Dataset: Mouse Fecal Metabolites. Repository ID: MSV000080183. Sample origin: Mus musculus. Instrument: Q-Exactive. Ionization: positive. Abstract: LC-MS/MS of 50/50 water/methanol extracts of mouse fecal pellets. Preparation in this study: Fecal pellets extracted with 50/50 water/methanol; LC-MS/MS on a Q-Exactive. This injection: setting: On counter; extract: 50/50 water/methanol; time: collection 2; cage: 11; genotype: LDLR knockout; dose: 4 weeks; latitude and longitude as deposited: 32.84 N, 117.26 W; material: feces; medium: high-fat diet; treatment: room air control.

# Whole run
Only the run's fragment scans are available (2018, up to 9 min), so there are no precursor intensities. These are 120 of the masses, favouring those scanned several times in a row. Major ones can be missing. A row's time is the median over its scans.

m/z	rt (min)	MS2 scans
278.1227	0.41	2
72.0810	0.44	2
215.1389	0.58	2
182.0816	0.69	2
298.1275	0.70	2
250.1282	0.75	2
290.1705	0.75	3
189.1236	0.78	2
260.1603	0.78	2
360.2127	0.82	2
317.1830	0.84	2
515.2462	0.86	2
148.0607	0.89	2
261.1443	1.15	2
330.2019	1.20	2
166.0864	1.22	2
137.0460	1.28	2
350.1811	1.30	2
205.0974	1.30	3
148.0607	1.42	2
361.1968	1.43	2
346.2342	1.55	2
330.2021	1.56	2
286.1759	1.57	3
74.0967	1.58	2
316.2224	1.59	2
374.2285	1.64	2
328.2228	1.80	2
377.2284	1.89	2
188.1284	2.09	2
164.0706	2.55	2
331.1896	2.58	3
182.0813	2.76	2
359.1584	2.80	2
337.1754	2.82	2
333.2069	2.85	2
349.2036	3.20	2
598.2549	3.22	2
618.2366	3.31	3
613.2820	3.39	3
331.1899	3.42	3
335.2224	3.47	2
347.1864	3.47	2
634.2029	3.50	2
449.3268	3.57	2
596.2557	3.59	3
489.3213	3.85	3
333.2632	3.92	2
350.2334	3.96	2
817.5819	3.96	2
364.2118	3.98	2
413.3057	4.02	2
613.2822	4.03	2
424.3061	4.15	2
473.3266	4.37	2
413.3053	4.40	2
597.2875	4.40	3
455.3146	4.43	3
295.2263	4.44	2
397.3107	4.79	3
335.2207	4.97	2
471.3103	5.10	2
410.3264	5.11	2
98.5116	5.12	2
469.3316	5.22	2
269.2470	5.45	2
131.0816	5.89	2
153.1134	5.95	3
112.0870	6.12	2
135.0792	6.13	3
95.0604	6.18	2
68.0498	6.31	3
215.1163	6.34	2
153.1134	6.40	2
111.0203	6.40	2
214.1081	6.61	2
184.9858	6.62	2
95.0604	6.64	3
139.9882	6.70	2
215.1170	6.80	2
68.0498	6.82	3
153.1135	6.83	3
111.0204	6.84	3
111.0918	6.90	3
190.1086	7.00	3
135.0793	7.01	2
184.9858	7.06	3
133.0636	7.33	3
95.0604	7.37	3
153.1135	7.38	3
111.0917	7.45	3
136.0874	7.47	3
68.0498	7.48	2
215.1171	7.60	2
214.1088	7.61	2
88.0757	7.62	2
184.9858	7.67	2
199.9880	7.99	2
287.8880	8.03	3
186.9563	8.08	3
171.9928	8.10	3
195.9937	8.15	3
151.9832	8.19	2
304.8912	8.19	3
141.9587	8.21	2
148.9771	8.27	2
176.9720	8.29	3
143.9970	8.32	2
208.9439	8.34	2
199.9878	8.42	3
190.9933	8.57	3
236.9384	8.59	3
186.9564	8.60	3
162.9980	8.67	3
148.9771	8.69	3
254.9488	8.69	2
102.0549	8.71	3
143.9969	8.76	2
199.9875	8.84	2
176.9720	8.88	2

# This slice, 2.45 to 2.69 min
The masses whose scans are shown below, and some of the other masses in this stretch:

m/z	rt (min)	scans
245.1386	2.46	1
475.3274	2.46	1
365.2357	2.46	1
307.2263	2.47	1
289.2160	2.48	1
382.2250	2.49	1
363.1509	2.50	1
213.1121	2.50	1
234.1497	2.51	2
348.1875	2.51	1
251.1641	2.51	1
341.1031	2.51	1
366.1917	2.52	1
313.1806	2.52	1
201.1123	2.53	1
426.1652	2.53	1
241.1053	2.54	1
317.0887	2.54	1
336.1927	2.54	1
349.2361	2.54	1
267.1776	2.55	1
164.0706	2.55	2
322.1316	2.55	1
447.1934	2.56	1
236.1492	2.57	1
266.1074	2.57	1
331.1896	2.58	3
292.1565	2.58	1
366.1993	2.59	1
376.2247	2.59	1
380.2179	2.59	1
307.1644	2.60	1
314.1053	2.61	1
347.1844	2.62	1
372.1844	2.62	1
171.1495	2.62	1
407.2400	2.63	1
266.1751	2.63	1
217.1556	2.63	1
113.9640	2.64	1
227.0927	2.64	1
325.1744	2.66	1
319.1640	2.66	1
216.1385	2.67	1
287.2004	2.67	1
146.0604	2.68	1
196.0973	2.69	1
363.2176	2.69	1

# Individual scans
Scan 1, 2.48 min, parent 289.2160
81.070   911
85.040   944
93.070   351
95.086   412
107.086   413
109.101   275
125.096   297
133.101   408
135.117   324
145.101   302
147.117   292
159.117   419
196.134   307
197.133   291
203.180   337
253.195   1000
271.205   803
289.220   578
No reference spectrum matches. No formula scored well. Losses from the precursor: H2O to 271.205, 2 H2O to 253.195. Fragments with one fitting formula: 159.117 C12H15+, 107.086 C8H11+, 95.086 C7H11+, 85.040 C3H5N2O+, 81.070 C6H9+.

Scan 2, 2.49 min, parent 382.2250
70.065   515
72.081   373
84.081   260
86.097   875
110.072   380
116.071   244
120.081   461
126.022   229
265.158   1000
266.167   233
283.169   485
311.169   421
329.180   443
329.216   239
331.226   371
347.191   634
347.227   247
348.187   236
Best ion formula, uncertain: C20H32NO6+. This scan alone may not settle the call.

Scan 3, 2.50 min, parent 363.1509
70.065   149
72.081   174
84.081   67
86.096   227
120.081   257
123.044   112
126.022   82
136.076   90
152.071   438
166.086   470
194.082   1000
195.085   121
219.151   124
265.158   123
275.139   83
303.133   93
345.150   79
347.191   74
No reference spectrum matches. No formula scored well. Fragments with one fitting formula: 120.081 C8H10N+, 86.096 C5H12N+, 84.081 C5H10N+, 72.081 C4H10N+, 70.065 C4H8N+. Commonly read as 120.081 (phenylalanine immonium), 86.096 (leucine or isoleucine immonium), though other structures fit.

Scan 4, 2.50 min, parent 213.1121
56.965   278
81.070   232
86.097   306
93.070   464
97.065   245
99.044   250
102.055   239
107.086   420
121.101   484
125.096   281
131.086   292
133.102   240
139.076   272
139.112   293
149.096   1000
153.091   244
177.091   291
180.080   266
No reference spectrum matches. No formula scored well. Losses from the precursor: 2 H2O to 177.091, C2H4O2 to 153.091, CH2O2 + H2O to 149.096, C2H2O3 to 139.112. Fragments with one fitting formula: 133.102 C10H13+, 107.086 C8H11+, 93.070 C7H9+, 81.070 C6H9+.

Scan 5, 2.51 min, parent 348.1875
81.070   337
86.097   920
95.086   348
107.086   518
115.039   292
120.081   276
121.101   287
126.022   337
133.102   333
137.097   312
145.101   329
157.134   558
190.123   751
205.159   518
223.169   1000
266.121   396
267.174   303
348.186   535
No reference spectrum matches. No formula scored well. Fragments with one fitting formula: 133.102 C10H13+, 107.086 C8H11+, 95.086 C7H11+, 86.097 C5H12N+, 81.070 C6H9+. Commonly read as 86.097 (leucine or isoleucine immonium), though other structures fit.

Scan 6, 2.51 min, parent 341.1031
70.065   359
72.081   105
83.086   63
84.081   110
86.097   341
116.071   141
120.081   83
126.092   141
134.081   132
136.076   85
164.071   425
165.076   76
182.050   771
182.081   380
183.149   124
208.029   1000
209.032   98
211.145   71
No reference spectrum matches. No formula scored well. Fragments with one fitting formula: 134.081 C5H12NO3+, 116.071 C5H10NO2+, 86.097 C5H12N+, 84.081 C5H10N+, 70.065 C4H8N+. Commonly read as 86.097 (leucine or isoleucine immonium), 70.065 (proline immonium), though other structures fit.

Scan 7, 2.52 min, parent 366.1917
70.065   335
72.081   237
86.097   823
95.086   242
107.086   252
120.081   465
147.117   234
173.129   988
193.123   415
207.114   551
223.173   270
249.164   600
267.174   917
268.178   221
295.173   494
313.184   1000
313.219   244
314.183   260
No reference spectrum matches. No formula scored well. Fragments with one fitting formula: 120.081 C8H10N+, 107.086 C8H11+, 95.086 C7H11+, 86.097 C5H12N+, 70.065 C4H8N+. Commonly read as 120.081 (phenylalanine immonium), 86.097 (leucine or isoleucine immonium), 70.065 (proline immonium), though other structures fit.

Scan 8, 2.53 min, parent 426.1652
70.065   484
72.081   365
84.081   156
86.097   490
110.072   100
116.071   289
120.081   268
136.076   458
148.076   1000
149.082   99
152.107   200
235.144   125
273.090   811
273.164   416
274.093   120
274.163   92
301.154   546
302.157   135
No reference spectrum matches. No formula scored well. Fragments with one fitting formula: 120.081 C8H10N+, 116.071 C5H10NO2+, 86.097 C5H12N+, 72.081 C4H10N+, 70.065 C4H8N+. Commonly read as 120.081 (phenylalanine immonium), 70.065 (proline immonium), though other structures fit.

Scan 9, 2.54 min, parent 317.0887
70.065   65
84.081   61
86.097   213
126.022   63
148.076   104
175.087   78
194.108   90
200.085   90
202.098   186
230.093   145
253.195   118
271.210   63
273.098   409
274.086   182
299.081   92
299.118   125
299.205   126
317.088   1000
Best ion formula, uncertain: C14H13N4O5+. This spectrum alone may not be enough to confirm it.

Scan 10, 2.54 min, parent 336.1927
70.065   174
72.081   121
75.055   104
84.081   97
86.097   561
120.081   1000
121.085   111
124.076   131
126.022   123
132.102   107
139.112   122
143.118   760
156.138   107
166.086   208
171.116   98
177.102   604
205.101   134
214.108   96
Peaks explained: 143.118 C7H15N2O+, 120.081 C8H10N+. [M+H]+ of C17H25N3O4; a weak lead is Gly-Leu-Phe, CC(C)CC(NC(=O)CN)C(=O)NC(Cc1ccccc1)C(=O)O or something close to it.
Possible structures for C17H25N3O4 [M+H]+ (probability):
  Gly-Leu-Phe, CC(C)CC(NC(=O)CN)C(=O)NC(Cc1ccccc1)C(=O)O: 29%
  Gly-Phe-Leu, CC(C)CC(NC(=O)C(Cc1ccccc1)NC(=O)CN)C(=O)O: 5%
  Gly-Phe-Ile, CCC(C)C(NC(=O)C(Cc1ccccc1)NC(=O)CN)C(=O)O: 5%
  Gly-Ile-Phe, CCC(C)C(NC(=O)CN)C(=O)NC(Cc1ccccc1)C(=O)O: 5%
  other: 56%

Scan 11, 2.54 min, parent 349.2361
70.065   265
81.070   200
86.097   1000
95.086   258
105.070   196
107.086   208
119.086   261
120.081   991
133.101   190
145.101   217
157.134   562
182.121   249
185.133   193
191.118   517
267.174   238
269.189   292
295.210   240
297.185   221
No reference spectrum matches. No formula scored well. Fragments with one fitting formula: 120.081 C8H10N+, 119.086 C9H11+, 95.086 C7H11+, 86.097 C5H12N+, 70.065 C4H8N+. Commonly read as 120.081 (phenylalanine immonium), 86.097 (leucine or isoleucine immonium), 70.065 (proline immonium), though other structures fit.

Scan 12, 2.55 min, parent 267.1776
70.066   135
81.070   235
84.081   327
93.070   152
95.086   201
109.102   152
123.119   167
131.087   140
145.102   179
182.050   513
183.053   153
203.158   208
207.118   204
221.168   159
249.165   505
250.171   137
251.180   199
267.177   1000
Best ion formula, uncertain: C15H24NO3+. The selected precursor is its M+1 isotope peak.

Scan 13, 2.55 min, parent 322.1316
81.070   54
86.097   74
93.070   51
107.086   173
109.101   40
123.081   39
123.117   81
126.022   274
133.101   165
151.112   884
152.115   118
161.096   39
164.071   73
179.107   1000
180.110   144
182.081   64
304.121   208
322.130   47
Assigned ions: 179.107 C11H15O2+, 151.112 C10H15O+, 126.022 C2H8NO3S+. Best ion formula, uncertain: C13H24NO6S+.

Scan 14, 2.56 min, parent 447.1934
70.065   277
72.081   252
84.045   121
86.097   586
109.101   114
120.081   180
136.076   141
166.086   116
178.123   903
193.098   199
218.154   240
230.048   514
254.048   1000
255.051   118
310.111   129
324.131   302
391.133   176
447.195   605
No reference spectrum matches. Candidate ion formulas, none certain: C23H31N2O5S+ 0.11. Losses from the precursor: C4H8 to 391.133. Fragments with one fitting formula: 120.081 C8H10N+, 86.097 C5H12N+, 84.045 C4H6NO+, 72.081 C4H10N+, 70.065 C4H8N+. Commonly read as 120.081 (phenylalanine immonium), 86.097 (leucine or isoleucine immonium), 70.065 (proline immonium), though other structures fit.

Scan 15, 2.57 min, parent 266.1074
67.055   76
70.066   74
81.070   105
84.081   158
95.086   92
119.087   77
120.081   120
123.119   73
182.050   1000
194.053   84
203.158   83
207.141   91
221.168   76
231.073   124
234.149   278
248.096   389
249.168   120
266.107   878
Peaks explained: 248.096 C11H14N5S+, 182.050 C6H8N5S+, 84.081 C5H10N+. [M+H]+ of C11H15N5OS; best candidate, uncertain: CSc1nc(NCC=C(C)CO)c2[nH]cnc2n1. Class: Imidazopyrimidines.
Possible structures for C11H15N5OS [M+H]+ (probability):
  CSc1nc(NCC=C(C)CO)c2[nH]cnc2n1: 68%
  other: 32%

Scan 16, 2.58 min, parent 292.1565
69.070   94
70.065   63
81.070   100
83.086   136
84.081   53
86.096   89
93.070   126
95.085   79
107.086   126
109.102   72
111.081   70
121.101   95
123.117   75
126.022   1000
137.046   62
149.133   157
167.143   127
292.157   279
Assigned ions: 167.143 C11H19O+, 149.133 C11H17+, 126.022 C2H8NO3S+, 107.086 C8H11+, 93.070 C7H9+, 83.086 C6H11+. A weak lead: FA 11:1 amide of taurine, C13H25NO4S, [M+H]+.

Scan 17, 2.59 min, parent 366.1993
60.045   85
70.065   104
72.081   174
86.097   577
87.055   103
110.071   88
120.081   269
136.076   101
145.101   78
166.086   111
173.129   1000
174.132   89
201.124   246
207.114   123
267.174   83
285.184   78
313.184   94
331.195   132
Assigned ions: 201.124 C9H17N2O3+, 173.129 C8H17N2O2+, 120.081 C8H10N+, 86.097 C5H12N+. C18H28N3O5+; most likely C18H27N3O5 as [M+H]+. No structure assigned. Class: Polypeptides.
Possible structures for C18H27N3O5 [M+H]+ (probability):
  Ser-Ile-Phe, CCC(C)C(NC(=O)C(N)CO)C(=O)NC(Cc1ccccc1)C(=O)O: 23%
  Ser-Leu-Phe, CC(C)CC(NC(=O)C(N)CO)C(=O)NC(Cc1ccccc1)C(=O)O: 13%
  other: 64%

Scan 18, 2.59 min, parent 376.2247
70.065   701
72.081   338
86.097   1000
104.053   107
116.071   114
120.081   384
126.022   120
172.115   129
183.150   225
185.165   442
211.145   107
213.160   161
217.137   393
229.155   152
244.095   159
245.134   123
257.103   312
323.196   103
Fragments: 185.165 C10H21N2O+, 183.150 C10H19N2O+, 120.081 C8H10N+, 86.097 C5H12N+, 72.081 C4H10N+, 70.065 C4H8N+. C20H30N3O4+; most likely C20H29N3O4 as [M+H]+. No structure assigned.

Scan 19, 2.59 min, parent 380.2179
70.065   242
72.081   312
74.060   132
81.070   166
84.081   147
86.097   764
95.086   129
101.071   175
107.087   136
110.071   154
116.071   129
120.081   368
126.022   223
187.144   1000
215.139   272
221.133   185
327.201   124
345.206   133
Assigned product ions: 187.144 C9H19N2O2+, 86.097 C5H12N+. [M+H]+ of C19H29N3O5; a weak lead is Thr-Ile-Phe, CCC(C)C(NC(=O)C(N)C(C)O)C(=O)NC(Cc1ccccc1)C(=O)O or something close to it. Class: Polypeptides.
Possible structures for C19H29N3O5 [M+H]+ (probability):
  Thr-Ile-Phe, CCC(C)C(NC(=O)C(N)C(C)O)C(=O)NC(Cc1ccccc1)C(=O)O: 13%
  Ile-Thr-Phe, CCC(C)C(N)C(=O)NC(C(=O)NC(Cc1ccccc1)C(=O)O)C(C)O: 3%
  other: 84%

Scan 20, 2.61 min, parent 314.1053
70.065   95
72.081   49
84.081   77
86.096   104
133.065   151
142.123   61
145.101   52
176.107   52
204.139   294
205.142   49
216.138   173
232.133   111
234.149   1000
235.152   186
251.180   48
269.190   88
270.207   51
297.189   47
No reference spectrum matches. Candidate ion formulas, none certain: C14H20NO5S+ 0.37. Losses from the precursor: SO3 to 234.149. Fragments with one fitting formula: 145.101 C11H13+, 86.096 C5H12N+, 84.081 C5H10N+, 70.065 C4H8N+.

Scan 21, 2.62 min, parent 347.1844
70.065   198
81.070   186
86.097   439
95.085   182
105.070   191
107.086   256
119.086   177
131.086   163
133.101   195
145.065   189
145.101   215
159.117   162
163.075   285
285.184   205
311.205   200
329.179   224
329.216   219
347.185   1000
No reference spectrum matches. No formula scored well. Fragments with one fitting formula: 145.101 C11H13+, 133.101 C10H13+, 107.086 C8H11+, 86.097 C5H12N+, 70.065 C4H8N+. Commonly read as 86.097 (leucine or isoleucine immonium), 70.065 (proline immonium), though other structures fit.

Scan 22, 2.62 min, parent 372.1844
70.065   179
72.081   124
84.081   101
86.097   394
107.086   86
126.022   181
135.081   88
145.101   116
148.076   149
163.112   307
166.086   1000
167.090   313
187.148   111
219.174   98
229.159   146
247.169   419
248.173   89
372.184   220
Fragment formulas: 247.169 C16H23O2+, 166.086 C9H12NO2+, 163.112 C11H15O+, 86.097 C5H12N+. C18H30NO5S+; most likely C18H29NO5S as [M+H]+. No structure assigned.

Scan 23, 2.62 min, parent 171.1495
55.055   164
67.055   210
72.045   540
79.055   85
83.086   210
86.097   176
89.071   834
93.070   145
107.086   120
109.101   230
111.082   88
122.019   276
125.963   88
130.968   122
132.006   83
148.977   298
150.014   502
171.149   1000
Fragment formulas: 109.101 C8H13+, 89.071 C3H9N2O+, 72.045 C3H6NO+, 67.055 C5H7+. [M+H]+ of C9H18N2O; best candidate, uncertain: 3-Cyclohexyl-1,1-dimethylurea, CN(C)C(=O)NC1CCCCC1.
Possible structures for C9H18N2O [M+H]+ (probability):
  3-Cyclohexyl-1,1-dimethylurea, CN(C)C(=O)NC1CCCCC1: 60%
  other: 40%

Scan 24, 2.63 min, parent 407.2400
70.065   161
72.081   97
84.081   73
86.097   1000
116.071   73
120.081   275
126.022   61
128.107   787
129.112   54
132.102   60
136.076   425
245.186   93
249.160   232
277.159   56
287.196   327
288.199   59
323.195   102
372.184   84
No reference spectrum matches. No formula scored well. Fragments with one fitting formula: 120.081 C8H10N+, 86.097 C5H12N+, 84.081 C5H10N+, 72.081 C4H10N+, 70.065 C4H8N+. Commonly read as 120.081 (phenylalanine immonium), 86.097 (leucine or isoleucine immonium), 70.065 (proline immonium), though other structures fit.

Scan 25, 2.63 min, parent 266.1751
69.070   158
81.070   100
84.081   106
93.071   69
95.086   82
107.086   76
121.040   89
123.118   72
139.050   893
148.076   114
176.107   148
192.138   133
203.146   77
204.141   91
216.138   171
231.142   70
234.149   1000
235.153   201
Fragment formulas: 234.149 C14H20NO2+, 216.138 C14H18NO+, 176.107 C11H14NO+, 69.070 C5H9+. Composition C15H24NO3+; not identified further.

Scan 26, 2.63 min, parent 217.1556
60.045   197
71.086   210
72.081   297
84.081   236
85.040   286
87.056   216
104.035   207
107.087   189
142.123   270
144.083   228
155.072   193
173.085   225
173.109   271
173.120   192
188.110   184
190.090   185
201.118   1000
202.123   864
Composition C10H21N2O3+; not identified further. This scan alone may not settle the call.

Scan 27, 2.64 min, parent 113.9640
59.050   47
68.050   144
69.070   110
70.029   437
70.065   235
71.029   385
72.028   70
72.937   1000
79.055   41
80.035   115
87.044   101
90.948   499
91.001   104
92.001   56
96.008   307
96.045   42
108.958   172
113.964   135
Likely iron adduct ion: FeC2H4NO+.

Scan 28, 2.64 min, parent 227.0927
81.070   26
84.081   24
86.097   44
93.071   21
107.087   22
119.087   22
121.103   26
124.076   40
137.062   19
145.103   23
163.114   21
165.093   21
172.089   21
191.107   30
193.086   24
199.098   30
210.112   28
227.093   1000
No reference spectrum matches. No formula scored well. Losses from the precursor: CO to 199.098. Fragments with one fitting formula: 107.087 C8H11+, 93.071 C7H9+, 86.097 C5H12N+, 84.081 C5H10N+, 81.070 C6H9+. Commonly read as 86.097 (leucine or isoleucine immonium), 84.081 (lysine or pipecolate immonium), though other structures fit.

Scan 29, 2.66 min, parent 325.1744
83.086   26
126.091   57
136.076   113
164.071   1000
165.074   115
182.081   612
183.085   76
Best ion formula, uncertain: C16H25N2O5+. This spectrum alone may not be enough to confirm it.

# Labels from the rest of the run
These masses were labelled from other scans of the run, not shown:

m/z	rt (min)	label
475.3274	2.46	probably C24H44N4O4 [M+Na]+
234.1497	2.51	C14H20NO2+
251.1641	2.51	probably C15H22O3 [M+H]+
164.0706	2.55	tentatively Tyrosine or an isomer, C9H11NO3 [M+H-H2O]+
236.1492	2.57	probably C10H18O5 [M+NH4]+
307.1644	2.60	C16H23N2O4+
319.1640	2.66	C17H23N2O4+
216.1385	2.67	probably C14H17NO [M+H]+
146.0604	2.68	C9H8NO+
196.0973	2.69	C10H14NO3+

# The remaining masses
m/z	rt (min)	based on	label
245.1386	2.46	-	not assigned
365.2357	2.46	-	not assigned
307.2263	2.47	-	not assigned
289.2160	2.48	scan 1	not assigned
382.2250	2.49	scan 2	tentatively C20H32NO6+
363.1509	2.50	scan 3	not assigned
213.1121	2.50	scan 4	not assigned
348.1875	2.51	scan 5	not assigned
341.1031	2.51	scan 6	not assigned
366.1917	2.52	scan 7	not assigned
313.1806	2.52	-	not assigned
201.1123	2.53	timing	probably [M+H-H2O]+ of the molecule that gives 236.1492 (C10H18O5)
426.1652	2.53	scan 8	not assigned
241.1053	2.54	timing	probably [M+Na]+ of the molecule that gives 236.1492 (C10H18O5)
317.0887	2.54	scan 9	tentatively C14H13N4O5+
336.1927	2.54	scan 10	tentatively Gly-Leu-Phe or an isomer, C17H25N3O4 [M+H]+
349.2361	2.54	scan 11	not assigned
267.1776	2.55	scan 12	perhaps an isotope peak of C15H24NO3+
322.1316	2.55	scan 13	tentatively C13H24NO6S+
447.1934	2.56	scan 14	not assigned
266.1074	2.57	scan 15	tentatively CSc1nc(NCC=C(C)CO)c2[nH]cnc2n1, C11H15N5OS [M+H]+
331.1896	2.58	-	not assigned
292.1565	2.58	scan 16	tentatively FA 11:1 amide of taurine, C13H25NO4S [M+H]+
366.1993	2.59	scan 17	probably C18H27N3O5 [M+H]+
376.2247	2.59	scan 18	probably C20H29N3O4 [M+H]+
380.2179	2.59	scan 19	tentatively Thr-Ile-Phe or an isomer, C19H29N3O5 [M+H]+
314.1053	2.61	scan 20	not assigned
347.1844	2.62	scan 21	not assigned
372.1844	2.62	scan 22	probably C18H29NO5S [M+H]+
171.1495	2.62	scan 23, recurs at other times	tentatively 3-Cyclohexyl-1,1-dimethylurea, C9H18N2O [M+H]+ (perhaps background, or a peak's tail)
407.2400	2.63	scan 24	not assigned
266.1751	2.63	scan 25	C15H24NO3+
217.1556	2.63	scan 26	probably C10H21N2O3+
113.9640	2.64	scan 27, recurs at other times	probably an iron adduct ion (perhaps background, or a peak's tail)
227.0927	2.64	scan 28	not assigned
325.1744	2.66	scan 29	tentatively C16H25N2O5+
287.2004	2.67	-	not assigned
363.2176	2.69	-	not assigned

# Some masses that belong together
- At 2.57 min, 3 masses probably come from one molecule, C10H18O5: 236.1492 [M+NH4]+, 241.1053 [M+Na]+ and 201.1123 [M+H-H2O]+.